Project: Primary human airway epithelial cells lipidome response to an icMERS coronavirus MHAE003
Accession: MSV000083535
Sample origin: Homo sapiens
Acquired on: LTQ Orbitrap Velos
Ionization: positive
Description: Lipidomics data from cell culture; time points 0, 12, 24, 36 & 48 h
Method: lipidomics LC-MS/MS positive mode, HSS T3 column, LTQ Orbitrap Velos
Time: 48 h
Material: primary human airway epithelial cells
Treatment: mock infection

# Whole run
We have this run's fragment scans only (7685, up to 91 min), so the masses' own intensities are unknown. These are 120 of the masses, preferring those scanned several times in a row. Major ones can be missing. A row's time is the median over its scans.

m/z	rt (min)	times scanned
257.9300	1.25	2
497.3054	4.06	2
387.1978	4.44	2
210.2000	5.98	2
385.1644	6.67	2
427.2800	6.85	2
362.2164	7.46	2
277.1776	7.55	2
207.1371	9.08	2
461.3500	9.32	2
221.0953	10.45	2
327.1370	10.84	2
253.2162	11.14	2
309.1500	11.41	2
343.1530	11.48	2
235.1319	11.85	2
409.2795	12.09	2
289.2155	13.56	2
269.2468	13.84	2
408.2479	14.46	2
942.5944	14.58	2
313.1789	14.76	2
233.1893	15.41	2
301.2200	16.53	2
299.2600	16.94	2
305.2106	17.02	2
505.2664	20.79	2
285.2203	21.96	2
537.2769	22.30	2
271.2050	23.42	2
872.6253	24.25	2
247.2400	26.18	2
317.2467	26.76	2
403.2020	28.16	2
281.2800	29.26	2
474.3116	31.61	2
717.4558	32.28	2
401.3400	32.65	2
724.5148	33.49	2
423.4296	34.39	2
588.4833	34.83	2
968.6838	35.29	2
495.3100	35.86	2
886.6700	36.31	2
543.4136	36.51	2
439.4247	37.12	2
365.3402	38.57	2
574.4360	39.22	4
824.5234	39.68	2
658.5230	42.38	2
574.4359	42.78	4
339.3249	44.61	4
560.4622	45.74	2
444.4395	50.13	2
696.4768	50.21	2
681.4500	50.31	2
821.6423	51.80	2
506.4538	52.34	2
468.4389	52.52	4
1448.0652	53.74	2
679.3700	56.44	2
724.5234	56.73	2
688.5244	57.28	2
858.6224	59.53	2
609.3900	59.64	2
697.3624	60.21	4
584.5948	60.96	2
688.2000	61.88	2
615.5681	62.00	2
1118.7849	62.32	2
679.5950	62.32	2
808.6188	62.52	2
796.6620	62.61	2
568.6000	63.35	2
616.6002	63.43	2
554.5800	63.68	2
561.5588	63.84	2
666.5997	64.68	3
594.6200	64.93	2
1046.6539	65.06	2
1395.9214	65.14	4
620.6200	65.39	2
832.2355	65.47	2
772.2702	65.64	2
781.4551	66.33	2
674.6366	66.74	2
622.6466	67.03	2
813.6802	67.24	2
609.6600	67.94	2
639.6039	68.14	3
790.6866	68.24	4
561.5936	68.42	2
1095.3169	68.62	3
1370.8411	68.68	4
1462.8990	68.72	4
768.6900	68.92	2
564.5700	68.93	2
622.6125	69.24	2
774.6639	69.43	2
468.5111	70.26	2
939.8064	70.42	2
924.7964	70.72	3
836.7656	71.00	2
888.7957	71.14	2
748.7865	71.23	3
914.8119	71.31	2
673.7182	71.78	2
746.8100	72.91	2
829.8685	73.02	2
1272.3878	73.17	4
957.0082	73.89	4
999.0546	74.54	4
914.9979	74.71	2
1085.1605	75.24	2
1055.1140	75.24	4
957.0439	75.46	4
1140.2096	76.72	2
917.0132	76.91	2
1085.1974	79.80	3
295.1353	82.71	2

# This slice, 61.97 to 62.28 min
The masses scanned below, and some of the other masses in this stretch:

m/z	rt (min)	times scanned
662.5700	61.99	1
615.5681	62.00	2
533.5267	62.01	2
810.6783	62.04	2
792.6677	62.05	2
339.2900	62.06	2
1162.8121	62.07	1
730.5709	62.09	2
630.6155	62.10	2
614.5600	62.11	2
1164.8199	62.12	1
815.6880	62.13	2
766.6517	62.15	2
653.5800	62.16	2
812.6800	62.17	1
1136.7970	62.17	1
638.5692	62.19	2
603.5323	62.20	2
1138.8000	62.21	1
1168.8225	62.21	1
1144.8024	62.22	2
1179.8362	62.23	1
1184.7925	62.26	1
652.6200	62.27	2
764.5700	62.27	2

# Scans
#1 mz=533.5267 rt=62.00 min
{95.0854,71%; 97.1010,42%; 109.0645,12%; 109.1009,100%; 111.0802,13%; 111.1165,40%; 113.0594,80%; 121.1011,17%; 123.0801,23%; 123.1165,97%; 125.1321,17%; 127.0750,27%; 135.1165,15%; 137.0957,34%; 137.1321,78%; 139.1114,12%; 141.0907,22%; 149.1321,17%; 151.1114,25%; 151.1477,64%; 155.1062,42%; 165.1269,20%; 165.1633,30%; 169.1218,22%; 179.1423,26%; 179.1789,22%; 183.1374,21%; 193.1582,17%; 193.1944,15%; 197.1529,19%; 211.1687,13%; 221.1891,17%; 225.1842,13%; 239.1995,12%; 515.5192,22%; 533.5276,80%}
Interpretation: C36H69O2+; most likely C36H68O2 as [M+H]+. No structure assigned. Estimated probability 0.89.
Assigned peaks: 95.0854 C7H11+; 97.1010 C7H13+; 109.0645 C7H9O+; 109.1009 C8H13+; 111.0802 C7H11O+; 111.1165 C8H15+; 113.0594 C6H9O2+; 121.1011 C9H13+; 123.0801 C8H11O+; 123.1165 C9H15+; 125.1321 C9H17+; 127.0750 C7H11O2+; 135.1165 C10H15+; 137.0957 C9H13O+; 137.1321 C10H17+; 139.1114 C9H15O+; 141.0907 C8H13O2+; 149.1321 C11H17+; 151.1114 C10H15O+; 151.1477 C11H19+; 155.1062 C9H15O2+; 165.1269 C11H17O+; 165.1633 C12H21+; 169.1218 C10H17O2+; 179.1423 C12H19O+; 179.1789 C13H23+; 183.1374 C11H19O2+; 193.1582 C13H21O+; 193.1944 C14H25+; 197.1529 C12H21O2+; 211.1687 C13H23O2+; 221.1891 C15H25O+; 225.1842 C14H25O2+; 239.1995 C15H27O2+; 515.5192 C36H67O+ loss of H2O; 533.5276 C36H69O2+ precursor

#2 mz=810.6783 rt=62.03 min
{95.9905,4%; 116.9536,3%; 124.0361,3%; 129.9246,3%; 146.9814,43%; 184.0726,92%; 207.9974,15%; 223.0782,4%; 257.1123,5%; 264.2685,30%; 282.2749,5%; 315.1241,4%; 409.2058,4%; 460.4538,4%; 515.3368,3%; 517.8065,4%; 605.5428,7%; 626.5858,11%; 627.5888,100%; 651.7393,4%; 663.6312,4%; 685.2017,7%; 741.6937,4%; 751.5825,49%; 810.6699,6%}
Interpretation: Level 3: HexCer 18:1;O2/24:1 | C48H91NO8 | [M+H]+.
Assigned peaks: 264.2685 C18H34N+; 627.5888 C39H79O5+ loss of C9H13NO3

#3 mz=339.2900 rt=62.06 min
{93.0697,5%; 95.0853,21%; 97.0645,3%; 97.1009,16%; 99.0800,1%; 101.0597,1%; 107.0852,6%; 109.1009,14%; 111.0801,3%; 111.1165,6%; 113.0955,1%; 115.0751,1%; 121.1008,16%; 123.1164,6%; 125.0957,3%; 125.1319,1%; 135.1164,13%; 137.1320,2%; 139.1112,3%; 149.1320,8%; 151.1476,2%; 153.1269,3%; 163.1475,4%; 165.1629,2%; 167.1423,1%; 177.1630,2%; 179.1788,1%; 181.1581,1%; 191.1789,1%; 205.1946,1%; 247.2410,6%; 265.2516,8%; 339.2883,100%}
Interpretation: Composition C21H39O3+; not identified further. Estimated probability 1.00.
Assigned peaks: 93.0697 C7H9+; 95.0853 C7H11+; 97.0645 C6H9O+; 97.1009 C7H13+; 99.0800 C6H11O+; 107.0852 C8H11+; 109.1009 C8H13+; 111.0801 C7H11O+; 111.1165 C8H15+; 121.1008 C9H13+; 123.1164 C9H15+; 125.0957 C8H13O+; 125.1319 C9H17+; 135.1164 C10H15+; 137.1320 C10H17+; 139.1112 C9H15O+; 149.1320 C11H17+ loss of C10H22O3; 151.1476 C11H19+ loss of C10H20O3; 153.1269 C10H17O+ loss of C11H22O2; 163.1475 C12H19+ loss of C9H20O3; 165.1629 C12H21+ loss of C9H18O3; 167.1423 C11H19O+ loss of C10H20O2; 177.1630 C13H21+ loss of C8H18O3; 181.1581 C12H21O+ loss of C9H18O2; 191.1789 C14H23+ loss of C7H16O3; 247.2410 C18H31+ loss of C3H8O3; 265.2516 C18H33O+ loss of C3H6O2; 339.2883 C21H39O3+ precursor

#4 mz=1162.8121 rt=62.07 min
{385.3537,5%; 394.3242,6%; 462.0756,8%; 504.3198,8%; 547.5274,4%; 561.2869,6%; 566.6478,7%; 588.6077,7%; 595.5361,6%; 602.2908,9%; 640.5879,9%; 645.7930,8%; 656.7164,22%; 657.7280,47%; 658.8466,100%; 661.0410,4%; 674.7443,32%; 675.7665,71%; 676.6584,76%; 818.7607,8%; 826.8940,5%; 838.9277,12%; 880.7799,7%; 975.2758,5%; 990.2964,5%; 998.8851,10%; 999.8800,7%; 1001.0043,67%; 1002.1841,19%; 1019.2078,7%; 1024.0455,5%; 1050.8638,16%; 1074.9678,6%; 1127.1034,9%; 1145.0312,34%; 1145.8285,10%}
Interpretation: Best ion formula, uncertain: C62H116NO18+.

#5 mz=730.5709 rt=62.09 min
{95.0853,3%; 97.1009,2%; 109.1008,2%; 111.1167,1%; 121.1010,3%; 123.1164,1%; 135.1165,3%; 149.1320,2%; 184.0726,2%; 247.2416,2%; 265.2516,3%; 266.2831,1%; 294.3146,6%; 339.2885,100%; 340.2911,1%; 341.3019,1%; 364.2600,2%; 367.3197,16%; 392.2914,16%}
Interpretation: Composition C41H81NO7P+; not identified further. Estimated probability 0.99. Likely class: Glycerophospholipids.
Assigned peaks: 294.3146 C20H40N+; 339.2885 C21H39O3+; 367.3197 C23H43O3+

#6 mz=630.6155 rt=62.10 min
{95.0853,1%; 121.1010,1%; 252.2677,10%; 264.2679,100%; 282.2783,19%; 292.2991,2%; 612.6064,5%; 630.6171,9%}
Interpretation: Lipid: Cer 18:1;O2/24:1 (C42H81NO3, [M+H-H2O]+).
Assigned peaks: 252.2677 C17H34N+; 264.2679 C18H34N+; 282.2783 C18H36NO+; 612.6064 C42H78NO+ loss of H2O; 630.6171 C42H80NO2+ precursor

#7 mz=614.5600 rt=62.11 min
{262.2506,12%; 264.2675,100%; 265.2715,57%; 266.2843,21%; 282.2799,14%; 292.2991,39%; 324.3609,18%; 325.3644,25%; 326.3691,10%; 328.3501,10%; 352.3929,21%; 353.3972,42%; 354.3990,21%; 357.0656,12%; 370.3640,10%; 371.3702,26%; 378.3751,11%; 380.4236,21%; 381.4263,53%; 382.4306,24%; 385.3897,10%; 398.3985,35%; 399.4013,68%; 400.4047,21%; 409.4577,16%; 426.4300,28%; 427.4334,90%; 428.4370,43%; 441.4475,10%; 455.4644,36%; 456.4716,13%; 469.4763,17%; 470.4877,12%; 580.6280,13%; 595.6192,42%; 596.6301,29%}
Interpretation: Unassigned.

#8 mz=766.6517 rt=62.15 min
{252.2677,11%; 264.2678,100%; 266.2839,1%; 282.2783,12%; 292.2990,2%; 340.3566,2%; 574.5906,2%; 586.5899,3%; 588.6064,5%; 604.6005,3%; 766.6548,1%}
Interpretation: C46H88NO7+; most likely C46H89NO8 as [M+H-H2O]+. No structure assigned. Estimated probability 0.99.
Assigned peaks: 252.2677 C17H34N+; 264.2678 C18H34N+; 282.2783 C18H36NO+; 588.6064 C40H78NO+ loss of C6H10O6; 766.6548 C46H88NO7+ precursor

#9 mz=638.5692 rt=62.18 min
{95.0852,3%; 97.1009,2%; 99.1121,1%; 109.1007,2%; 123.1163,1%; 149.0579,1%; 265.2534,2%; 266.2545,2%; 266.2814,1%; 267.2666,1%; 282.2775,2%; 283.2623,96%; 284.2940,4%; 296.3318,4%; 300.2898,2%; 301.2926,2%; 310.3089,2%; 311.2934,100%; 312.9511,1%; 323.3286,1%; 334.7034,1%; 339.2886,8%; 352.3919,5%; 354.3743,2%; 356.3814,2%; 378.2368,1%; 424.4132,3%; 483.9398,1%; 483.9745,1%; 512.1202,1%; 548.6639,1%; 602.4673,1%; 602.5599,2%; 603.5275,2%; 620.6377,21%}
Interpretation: Best ion formula, uncertain: C39H76NO5+.
Assigned peaks: 283.2623 C18H35O2+; 284.2940 C18H38NO+; 311.2934 C20H39O2+; 339.2886 C21H39O3+; 352.3919 C24H50N+

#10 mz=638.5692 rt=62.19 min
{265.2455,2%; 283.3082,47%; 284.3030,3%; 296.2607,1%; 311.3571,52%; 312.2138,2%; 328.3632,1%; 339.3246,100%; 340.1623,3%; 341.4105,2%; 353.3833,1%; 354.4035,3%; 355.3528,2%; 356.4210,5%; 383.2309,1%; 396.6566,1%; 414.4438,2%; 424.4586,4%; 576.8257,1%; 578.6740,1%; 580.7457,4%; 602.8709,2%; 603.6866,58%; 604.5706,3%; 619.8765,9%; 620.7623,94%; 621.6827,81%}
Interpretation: Composition C39H76NO5+; not identified further. This scan alone may not settle the call. Some main peaks are unassigned, so the spectrum may be mixed.

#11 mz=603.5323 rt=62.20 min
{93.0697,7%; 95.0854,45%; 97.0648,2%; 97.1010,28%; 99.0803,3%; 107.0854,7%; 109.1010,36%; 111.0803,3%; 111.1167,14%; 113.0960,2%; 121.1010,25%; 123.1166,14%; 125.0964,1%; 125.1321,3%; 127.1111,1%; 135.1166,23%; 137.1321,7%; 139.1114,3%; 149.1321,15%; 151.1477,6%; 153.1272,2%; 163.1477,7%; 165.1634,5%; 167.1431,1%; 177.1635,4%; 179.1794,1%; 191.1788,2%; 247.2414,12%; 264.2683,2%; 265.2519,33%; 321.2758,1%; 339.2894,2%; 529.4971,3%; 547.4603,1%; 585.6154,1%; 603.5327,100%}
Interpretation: C39H71O4+; most likely C39H72O5 as [M+H-H2O]+. No structure assigned. Estimated probability 0.96.
Assigned peaks: 93.0697 C7H9+; 95.0854 C7H11+; 97.0648 C6H9O+; 97.1010 C7H13+; 99.0803 C6H11O+; 107.0854 C8H11+; 109.1010 C8H13+; 111.0803 C7H11O+; 111.1167 C8H15+; 113.0960 C7H13O+; 121.1010 C9H13+; 123.1166 C9H15+; 125.1321 C9H17+; 135.1166 C10H15+; 137.1321 C10H17+; 139.1114 C9H15O+; 149.1321 C11H17+; 151.1477 C11H19+; 163.1477 C12H19+; 165.1634 C12H21+; 177.1635 C13H21+; 191.1788 C14H23+; 247.2414 C18H31+; 265.2519 C18H33O+; 529.4971 C36H65O2+ loss of C3H6O2; 603.5327 C39H71O4+ precursor

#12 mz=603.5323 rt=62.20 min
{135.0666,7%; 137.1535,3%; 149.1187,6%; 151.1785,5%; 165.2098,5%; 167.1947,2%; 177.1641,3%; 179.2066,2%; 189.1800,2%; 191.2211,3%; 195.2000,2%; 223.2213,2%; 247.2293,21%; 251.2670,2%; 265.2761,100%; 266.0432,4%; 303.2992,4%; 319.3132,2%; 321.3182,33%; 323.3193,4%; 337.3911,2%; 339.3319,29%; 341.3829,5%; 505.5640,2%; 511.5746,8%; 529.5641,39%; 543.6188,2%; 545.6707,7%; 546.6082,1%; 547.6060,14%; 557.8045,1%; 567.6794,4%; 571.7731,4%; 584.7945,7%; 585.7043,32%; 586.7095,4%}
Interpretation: Composition C39H71O4+; not identified further. This scan alone may not settle the call. Some main peaks are unassigned, so the spectrum may be mixed.

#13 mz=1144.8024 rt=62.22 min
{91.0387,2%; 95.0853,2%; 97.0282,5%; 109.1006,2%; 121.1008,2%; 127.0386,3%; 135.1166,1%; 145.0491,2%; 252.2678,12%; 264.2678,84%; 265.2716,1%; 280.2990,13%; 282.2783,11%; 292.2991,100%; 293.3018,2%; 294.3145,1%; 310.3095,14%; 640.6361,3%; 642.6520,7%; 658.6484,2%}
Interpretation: Best ion formula, uncertain: C62H114NO17+. Estimated probability 0.76.
Assigned peaks: 97.0282 C5H5O2+; 252.2678 C17H34N+; 264.2678 C18H34N+; 280.2990 C19H38N+; 282.2783 C18H36NO+; 292.2991 C20H38N+; 310.3095 C20H40NO+; 642.6520 C44H84NO+

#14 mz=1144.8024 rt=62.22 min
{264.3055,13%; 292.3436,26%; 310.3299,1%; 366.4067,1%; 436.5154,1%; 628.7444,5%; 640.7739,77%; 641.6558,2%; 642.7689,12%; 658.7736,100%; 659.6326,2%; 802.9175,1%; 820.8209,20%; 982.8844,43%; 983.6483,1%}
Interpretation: Best ion formula, uncertain: C62H114NO17+. This scan alone may not settle the call.

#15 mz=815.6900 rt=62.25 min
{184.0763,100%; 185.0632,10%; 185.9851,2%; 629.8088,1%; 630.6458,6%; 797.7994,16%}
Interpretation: Best ion formula, uncertain: C47H96N2O6P+. This scan alone may not settle the call. Estimated probability 0.54.
Assigned peaks: 184.0763 C12H10NO+

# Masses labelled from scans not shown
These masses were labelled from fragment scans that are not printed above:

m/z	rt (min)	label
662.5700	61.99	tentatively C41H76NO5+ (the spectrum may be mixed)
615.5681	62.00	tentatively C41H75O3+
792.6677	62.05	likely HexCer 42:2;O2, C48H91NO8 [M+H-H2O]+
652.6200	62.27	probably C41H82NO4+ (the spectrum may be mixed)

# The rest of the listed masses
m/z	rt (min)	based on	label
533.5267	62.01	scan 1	probably C36H68O2 [M+H]+
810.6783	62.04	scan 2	HexCer 18:1;O2/24:1, C48H91NO8 [M+H]+
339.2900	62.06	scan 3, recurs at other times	C21H39O3+ (perhaps background, or a peak's tail)
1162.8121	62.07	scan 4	tentatively C62H116NO18+
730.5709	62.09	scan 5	C41H81NO7P+
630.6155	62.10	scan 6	Cer 18:1;O2/24:1, C42H81NO3 [M+H-H2O]+
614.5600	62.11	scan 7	unknown
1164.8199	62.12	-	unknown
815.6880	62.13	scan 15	tentatively C47H96N2O6P+
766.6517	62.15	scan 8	probably C46H89NO8 [M+H-H2O]+
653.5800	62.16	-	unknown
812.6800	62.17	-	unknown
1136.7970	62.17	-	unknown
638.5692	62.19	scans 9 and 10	tentatively C39H76NO5+
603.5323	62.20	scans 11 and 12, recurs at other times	probably C39H72O5 [M+H-H2O]+ (perhaps background, or a peak's tail)
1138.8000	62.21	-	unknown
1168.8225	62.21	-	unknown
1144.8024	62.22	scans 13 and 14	tentatively C62H114NO17+
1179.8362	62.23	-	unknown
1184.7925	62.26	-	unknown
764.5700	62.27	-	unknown